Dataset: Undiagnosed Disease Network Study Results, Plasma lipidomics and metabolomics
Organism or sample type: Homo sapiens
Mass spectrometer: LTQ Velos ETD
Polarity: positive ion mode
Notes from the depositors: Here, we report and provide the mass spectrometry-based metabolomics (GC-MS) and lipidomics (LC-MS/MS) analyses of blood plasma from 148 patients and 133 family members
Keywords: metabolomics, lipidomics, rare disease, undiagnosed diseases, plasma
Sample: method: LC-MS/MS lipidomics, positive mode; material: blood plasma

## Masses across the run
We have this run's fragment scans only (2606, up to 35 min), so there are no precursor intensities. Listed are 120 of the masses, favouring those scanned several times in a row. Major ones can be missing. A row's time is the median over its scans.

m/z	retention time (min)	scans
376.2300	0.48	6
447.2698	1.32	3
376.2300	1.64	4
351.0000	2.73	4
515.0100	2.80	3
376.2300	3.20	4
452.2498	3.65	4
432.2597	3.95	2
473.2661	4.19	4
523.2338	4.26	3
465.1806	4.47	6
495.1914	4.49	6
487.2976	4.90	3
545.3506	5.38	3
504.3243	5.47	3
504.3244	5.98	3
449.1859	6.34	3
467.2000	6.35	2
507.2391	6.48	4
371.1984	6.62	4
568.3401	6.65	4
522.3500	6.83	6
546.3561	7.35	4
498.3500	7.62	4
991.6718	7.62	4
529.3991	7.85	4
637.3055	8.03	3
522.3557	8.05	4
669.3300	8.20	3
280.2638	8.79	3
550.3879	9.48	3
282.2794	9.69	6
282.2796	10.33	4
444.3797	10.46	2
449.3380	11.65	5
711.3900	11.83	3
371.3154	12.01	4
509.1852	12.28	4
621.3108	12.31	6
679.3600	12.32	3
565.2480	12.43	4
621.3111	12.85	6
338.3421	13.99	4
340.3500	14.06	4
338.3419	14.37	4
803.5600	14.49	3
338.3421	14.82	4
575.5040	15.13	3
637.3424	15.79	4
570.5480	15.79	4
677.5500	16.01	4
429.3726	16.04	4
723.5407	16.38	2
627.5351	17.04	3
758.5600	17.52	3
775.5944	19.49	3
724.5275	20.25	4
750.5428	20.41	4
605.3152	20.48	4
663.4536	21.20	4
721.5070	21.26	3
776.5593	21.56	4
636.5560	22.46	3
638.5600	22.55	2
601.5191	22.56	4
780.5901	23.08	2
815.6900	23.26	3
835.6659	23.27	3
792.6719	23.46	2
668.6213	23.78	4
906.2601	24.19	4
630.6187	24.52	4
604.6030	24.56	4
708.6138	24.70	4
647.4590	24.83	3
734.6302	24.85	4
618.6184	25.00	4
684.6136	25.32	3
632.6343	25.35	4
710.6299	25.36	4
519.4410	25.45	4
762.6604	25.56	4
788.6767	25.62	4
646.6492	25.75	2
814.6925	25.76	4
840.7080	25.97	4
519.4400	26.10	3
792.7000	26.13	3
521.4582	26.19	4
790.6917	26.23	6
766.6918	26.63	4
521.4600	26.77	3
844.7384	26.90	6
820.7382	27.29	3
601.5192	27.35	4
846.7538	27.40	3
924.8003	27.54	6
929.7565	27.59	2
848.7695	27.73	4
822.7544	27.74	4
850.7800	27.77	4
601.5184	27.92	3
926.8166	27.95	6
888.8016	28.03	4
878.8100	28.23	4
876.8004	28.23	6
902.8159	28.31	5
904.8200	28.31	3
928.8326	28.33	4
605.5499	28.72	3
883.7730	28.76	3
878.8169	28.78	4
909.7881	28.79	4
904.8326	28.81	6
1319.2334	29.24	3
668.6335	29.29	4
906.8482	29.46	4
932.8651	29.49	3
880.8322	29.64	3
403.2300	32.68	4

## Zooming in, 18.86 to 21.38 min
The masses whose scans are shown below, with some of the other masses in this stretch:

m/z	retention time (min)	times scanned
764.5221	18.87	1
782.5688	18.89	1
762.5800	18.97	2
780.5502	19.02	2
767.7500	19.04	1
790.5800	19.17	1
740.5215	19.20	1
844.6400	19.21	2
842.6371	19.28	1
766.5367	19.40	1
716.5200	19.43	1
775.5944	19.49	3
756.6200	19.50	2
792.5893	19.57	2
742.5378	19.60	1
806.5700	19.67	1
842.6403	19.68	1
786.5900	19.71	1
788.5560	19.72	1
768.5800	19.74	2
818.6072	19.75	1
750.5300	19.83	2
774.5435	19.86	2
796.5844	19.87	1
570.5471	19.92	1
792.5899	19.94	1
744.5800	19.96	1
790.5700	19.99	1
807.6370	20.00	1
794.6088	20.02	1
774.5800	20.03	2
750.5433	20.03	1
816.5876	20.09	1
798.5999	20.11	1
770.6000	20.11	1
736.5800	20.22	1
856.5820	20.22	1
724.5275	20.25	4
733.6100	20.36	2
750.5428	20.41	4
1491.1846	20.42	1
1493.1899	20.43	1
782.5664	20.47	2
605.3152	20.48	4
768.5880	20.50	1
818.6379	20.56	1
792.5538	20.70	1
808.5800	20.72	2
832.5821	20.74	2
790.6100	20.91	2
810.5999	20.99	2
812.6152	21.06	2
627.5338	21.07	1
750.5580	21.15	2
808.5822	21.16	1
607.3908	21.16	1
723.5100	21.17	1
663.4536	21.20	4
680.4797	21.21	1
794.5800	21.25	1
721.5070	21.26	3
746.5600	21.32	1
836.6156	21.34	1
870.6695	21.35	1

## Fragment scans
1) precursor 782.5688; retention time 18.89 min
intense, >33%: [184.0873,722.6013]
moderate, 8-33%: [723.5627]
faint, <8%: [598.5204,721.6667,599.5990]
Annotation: Ion formula probably C44H81NO8P+. This scan alone may not settle the call.

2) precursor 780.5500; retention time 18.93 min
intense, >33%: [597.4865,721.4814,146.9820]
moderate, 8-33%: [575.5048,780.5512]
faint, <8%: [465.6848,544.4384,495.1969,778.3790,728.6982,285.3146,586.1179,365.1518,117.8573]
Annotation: Likely formula C42H80NO8P ([M+Na]+, ion C42H80NNaO8P+). Likely class: Glycerophospholipids.
Peak assignments: 780.5512 = C42H80NNaO8P+ precursor | 721.4814 = C39H71NaO8P+ loss of C3H9N | 575.5048 = C37H67O4+ | 285.3146 = C19H41O+ | 146.9820 = C2H5NaO4P+

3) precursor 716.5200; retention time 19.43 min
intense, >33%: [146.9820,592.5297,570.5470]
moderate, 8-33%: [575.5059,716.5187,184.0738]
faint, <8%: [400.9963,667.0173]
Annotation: The ion is C39H75NO8P+. Likely class: Glycerophospholipids.
Peak assignments: 716.5187 = C39H75NO8P+ precursor | 592.5297 = C37H70NO4+ | 575.5059 = C37H67O4+ | 570.5470 = C35H72NO4+ | 184.0738 = C5H15NO4P+

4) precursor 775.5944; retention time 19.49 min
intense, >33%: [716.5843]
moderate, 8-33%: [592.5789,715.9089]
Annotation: Ion formula probably C42H84N2O8P+.

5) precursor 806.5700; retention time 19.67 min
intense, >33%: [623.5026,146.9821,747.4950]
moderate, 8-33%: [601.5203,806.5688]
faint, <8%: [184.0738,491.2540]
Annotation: Ion formula probably C44H82NNaO8P+. Likely class: Glycerophospholipids. This scan alone may not settle the call.
Peak assignments: 806.5688 = C44H82NNaO8P+ precursor | 747.4950 = C41H73NaO8P+ loss of C3H9N | 601.5203 = C39H69O4+ | 146.9821 = C2H5NaO4P+

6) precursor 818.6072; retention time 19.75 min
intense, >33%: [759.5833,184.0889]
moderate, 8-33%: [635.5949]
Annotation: Ion formula probably C48H85NO7P+. This scan alone may not settle the call. Much of the strong signal is not assigned to this ion.

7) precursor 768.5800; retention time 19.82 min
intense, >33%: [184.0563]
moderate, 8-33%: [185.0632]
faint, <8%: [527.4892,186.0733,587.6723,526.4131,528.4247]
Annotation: Ion formula probably C44H81NO7P+. What was isolated is the M+2 isotope of that ion.

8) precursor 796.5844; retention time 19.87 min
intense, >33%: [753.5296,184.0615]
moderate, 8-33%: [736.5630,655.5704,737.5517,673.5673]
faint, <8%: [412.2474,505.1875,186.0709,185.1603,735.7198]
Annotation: Probably PE 40:4, C45H82NO8P, as [M+H]+.
Peak assignments: 753.5296 = C42H76NO8P+• | 737.5517 = C43H78O7P+ loss of C2H5NO | 736.5630 = C43H79NO6P+ loss of C2H4O2 | 673.5673 = C43H78O3P+ | 184.0615 = C8H10NO4+

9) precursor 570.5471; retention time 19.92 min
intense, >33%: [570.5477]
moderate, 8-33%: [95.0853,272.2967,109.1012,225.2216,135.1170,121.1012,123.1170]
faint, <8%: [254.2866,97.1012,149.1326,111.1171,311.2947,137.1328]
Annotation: Ion formula probably C35H72NO4+. This scan alone may not settle the call.
Peak assignments: 570.5477 = C35H72NO4+ precursor | 311.2947 = C20H39O2+ | 225.2216 = C15H29O+ | 149.1326 = C11H17+ | 137.1328 = C10H17+ | 135.1170 = C10H15+ | 123.1170 = C9H15+ | 121.1012 = C9H13+ | 111.1171 = C8H15+ | 109.1012 = C8H13+ | 97.1012 = C7H13+ | 95.0853 = C7H11+

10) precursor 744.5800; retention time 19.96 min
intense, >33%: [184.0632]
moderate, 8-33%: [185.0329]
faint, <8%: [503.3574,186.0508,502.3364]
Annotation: Ion formula probably C42H81NO7P+. What was isolated is the M+2 isotope of that ion.

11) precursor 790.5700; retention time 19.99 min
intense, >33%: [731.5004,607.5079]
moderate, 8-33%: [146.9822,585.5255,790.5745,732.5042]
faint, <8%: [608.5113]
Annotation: Likely formula C44H82NO7P ([M+Na]+, ion C44H82NNaO7P+). Likely class: Glycerophospholipids.
Peak assignments: 790.5745 = C44H82NNaO7P+ precursor | 731.5004 = C41H73NaO7P+ loss of C3H9N | 585.5255 = C39H69O3+ | 146.9822 = C2H5NaO4P+

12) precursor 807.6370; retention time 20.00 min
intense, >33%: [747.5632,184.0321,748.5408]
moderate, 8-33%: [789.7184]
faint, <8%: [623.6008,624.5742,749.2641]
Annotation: Ion formula probably C47H88N2O6P+. This scan alone may not settle the call.

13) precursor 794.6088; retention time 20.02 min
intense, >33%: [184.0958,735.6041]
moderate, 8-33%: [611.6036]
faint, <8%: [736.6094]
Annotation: Ion formula probably C46H85NO7P+. This scan alone may not settle the call.

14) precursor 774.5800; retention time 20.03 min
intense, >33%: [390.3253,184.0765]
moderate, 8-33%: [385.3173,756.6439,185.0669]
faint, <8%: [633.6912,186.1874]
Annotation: Ion formula probably C46H81NO6P+.
Peak assignments: 184.0765 = C12H10NO+

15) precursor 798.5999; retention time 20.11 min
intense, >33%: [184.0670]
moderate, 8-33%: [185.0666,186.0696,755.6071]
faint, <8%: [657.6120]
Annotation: Ion formula probably C45H85NO8P+. This scan alone may not settle the call. Much of the strong signal is not assigned to this ion.

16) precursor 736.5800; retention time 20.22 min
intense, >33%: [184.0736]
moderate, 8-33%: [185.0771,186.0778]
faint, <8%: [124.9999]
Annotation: Tentatively the lipid PC O-32:0;O (C40H82NO8P, [M+H]+).
Peak assignments: 184.0736 = C5H15NO4P+

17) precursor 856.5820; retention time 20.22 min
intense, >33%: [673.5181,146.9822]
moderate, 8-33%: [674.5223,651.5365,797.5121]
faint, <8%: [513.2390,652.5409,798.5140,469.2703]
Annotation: Tentatively the lipid PC 40:6 (C48H84NO8P, [M+Na]+).
Peak assignments: 797.5121 = C45H75NaO8P+ loss of C3H9N | 651.5365 = C43H71O4+ | 513.2390 = C27H39NaO6P+ | 146.9822 = C2H5NaO4P+

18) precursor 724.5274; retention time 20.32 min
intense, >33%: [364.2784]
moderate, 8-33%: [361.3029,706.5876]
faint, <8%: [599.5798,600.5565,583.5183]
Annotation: Ion formula probably C41H75NO7P+.

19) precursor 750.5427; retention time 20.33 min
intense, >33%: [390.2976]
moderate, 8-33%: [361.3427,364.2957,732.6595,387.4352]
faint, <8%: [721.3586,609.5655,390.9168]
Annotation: The ion is C43H77NO7P+. This scan alone may not settle the call.

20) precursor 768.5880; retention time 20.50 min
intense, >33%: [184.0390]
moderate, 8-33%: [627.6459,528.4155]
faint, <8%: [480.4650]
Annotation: Tentatively the lipid PC O-36:4 (C44H82NO7P, [M+H]+).
Peak assignments: 528.4155 = C34H56O4+• | 184.0390 = C11H6NO2+

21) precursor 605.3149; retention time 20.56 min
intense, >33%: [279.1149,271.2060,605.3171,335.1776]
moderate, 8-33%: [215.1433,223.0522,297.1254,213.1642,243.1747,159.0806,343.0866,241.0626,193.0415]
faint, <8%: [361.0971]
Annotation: [M+H]+, C33H50O6P2, CC(C)(C)c1ccc(OP2OCC3(CO2)COP(Oc2ccc(C(C)(C)C)cc2C(C)(C)C)OC3)c(C(C)(C)C)c1, Bis (2,4-di-tert-butylphenyl) pentaerythritol diphosphite [level 2].
Peak assignments: 605.3171 = C33H51O6P2+ precursor | 335.1776 = C19H28O3P+ | 279.1149 = C15H20O3P+ | 271.2060 = C19H27O+ | 243.1747 = C17H23O+ | 223.0522 = C11H12O3P+ | 215.1433 = C15H19O+ | 213.1642 = C16H21+ | 159.0806 = C11H11O+

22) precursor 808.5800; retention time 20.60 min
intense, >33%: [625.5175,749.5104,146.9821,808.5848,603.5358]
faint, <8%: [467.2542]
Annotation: Ion formula probably C44H84NNaO8P+. Likely class: Glycerophospholipids.
Peak assignments: 808.5848 = C44H84NNaO8P+ precursor | 749.5104 = C41H75NaO8P+ loss of C3H9N | 467.2542 = C23H41NaO6P+ | 146.9821 = C2H5NaO4P+

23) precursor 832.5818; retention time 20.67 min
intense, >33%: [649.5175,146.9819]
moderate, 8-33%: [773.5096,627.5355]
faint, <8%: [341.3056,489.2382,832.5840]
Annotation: Tentatively the lipid PC 38:4 (C46H84NO8P, [M+Na]+).
Peak assignments: 832.5840 = C46H84NNaO8P+ precursor | 773.5096 = C43H75NaO8P+ loss of C3H9N | 489.2382 = C25H39NaO6P+ | 341.3056 = C21H41O3+ | 146.9819 = C2H5NaO4P+

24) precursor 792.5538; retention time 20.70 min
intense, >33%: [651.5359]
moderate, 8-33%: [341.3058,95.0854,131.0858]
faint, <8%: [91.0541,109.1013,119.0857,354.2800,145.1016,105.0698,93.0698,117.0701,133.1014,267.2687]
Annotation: [M+H]+ of PE 40:6, C45H78NO8P (rule-based lipid annotation).
Peak assignments: 651.5359 = C43H71O4+ | 354.2800 = C24H36NO+ | 341.3058 = C21H41O3+ | 267.2687 = C18H35O+ | 145.1016 = C11H13+ | 133.1014 = C10H13+ | 131.0858 = C10H11+ | 119.0857 = C9H11+ | 117.0701 = C9H9+ | 109.1013 = C8H13+ | 105.0698 = C8H9+ | 95.0854 = C7H11+ | 93.0698 = C7H9+ | 91.0541 = C7H7+

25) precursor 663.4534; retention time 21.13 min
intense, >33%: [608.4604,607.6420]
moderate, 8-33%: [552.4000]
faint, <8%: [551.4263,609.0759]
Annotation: The ion is C42H64O4P+. This scan alone may not settle the call. Much of the strong signal is not assigned to this ion.

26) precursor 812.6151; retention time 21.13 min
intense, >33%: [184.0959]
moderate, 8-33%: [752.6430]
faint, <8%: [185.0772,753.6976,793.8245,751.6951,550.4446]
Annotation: The ion is C46H87NO8P+. This scan alone may not settle the call.

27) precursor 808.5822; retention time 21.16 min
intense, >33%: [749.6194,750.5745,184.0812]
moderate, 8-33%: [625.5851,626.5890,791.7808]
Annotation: Ion formula probably C44H84NNaO8P+. This scan alone may not settle the call.

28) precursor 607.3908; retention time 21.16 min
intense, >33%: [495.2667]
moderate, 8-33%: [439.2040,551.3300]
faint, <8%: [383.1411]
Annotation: Likely formula C38H55O4P ([M+H]+, ion C38H56O4P+). Likely class: Organic phosphoric acids and derivatives.
Possible structures for C38H55O4P [M+H]+ (probability): 16% CC(C)(C)c1ccc(OP(=O)(Oc2ccc(C(C)(C)C)cc2C(C)(C)C)Oc2ccc(C(C)(C)C)cc2C(C)(C)C)cc1 (in silico) | 4% (2-tert-butylphenyl) bis(2,4-ditert-butylphenyl) phosphate, CC(C)(C)c1ccc(OP(=O)(Oc2ccccc2C(C)(C)C)Oc2ccc(C(C)(C)C)cc2C(C)(C)C)c(C(C)(C)C)c1 | 80% none of these
Peak assignments: 551.3300 = C34H48O4P+ loss of C4H8 | 495.2667 = C30H40O4P+ | 439.2040 = C26H32O4P+

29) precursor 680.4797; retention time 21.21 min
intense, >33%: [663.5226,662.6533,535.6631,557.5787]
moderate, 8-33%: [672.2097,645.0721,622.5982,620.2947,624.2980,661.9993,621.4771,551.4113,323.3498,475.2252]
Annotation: Ion formula probably C42H67NO4P+. This ion alone may not settle the call.

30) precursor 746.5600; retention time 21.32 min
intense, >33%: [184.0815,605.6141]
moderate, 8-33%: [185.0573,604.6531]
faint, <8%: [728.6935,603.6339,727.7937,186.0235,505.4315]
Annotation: Formula candidates: C41H82NO6P2+ 0.28.

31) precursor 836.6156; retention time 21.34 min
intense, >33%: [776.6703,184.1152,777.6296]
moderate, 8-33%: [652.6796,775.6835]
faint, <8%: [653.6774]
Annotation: Ion formula probably C48H87NO8P+. Much of the strong signal is not assigned to this ion.

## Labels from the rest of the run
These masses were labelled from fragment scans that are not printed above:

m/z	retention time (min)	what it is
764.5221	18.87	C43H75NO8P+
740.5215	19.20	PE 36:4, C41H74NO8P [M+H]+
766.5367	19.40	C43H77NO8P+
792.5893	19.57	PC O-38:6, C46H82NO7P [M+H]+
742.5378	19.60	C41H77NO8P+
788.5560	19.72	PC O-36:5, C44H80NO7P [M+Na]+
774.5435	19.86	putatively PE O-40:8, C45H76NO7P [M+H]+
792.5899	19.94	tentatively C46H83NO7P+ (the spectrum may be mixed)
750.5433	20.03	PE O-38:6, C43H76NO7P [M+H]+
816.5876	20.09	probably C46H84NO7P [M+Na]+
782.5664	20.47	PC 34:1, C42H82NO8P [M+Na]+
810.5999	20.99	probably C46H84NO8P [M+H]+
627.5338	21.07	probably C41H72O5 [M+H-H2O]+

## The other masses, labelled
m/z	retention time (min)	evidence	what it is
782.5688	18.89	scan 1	tentatively C44H81NO8P+
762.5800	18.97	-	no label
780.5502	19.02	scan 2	probably C42H80NO8P [M+Na]+
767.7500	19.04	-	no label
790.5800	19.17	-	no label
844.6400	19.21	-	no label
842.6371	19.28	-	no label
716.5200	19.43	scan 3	C39H75NO8P+
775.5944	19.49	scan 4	tentatively C42H84N2O8P+
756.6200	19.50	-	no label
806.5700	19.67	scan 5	tentatively C44H82NNaO8P+
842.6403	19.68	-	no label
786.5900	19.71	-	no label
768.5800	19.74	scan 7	perhaps an isotope peak of C44H81NO7P+
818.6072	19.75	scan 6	tentatively C48H85NO7P+ (the spectrum may be mixed)
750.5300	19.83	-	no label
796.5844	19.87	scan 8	likely PE 40:4, C45H82NO8P [M+H]+
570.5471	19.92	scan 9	tentatively C35H72NO4+
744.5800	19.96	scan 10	perhaps an isotope peak of C42H81NO7P+
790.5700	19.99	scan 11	probably C44H82NO7P [M+Na]+
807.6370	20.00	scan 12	tentatively C47H88N2O6P+
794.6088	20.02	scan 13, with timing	probably [M+H]+ of the molecule that gives 816.5876 (C46H84NO7P)
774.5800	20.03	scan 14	tentatively C46H81NO6P+
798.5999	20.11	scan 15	tentatively C45H85NO8P+ (the spectrum may be mixed)
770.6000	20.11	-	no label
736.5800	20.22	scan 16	tentatively PC O-32:0;O, C40H82NO8P [M+H]+
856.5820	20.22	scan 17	tentatively PC 40:6, C48H84NO8P [M+Na]+
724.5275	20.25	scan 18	tentatively C41H75NO7P+
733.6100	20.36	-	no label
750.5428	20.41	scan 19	probably C43H77NO7P+
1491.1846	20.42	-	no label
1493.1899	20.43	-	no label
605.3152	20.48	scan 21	putatively Bis (2,4-di-tert-butylphenyl) pentaerythritol diphosphite, C33H50O6P2 [M+H]+, usually a lab contaminant
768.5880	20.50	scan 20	tentatively PC O-36:4, C44H82NO7P [M+H]+
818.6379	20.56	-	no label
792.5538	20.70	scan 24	PE 40:6, C45H78NO8P [M+H]+
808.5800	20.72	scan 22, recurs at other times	tentatively C44H84NNaO8P+ (perhaps background, or a peak's tail)
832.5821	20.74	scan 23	tentatively PC 38:4, C46H84NO8P [M+Na]+
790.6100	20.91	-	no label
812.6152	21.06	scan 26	probably C46H87NO8P+
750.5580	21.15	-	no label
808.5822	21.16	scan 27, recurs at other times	tentatively C44H84NNaO8P+ (perhaps background, or a peak's tail)
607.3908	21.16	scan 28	probably C38H55O4P [M+H]+
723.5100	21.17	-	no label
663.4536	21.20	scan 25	probably C42H64O4P+ (the spectrum may be mixed)
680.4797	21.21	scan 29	tentatively C42H67NO4P+
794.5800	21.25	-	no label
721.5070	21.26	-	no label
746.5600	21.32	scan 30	no label
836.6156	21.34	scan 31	tentatively C48H87NO8P+ (the spectrum may be mixed)
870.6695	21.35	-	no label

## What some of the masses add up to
- At 20.09 min, 2 masses probably come from one molecule, C46H84NO7P: 816.5876 [M+Na]+ and 794.6088 [M+H]+.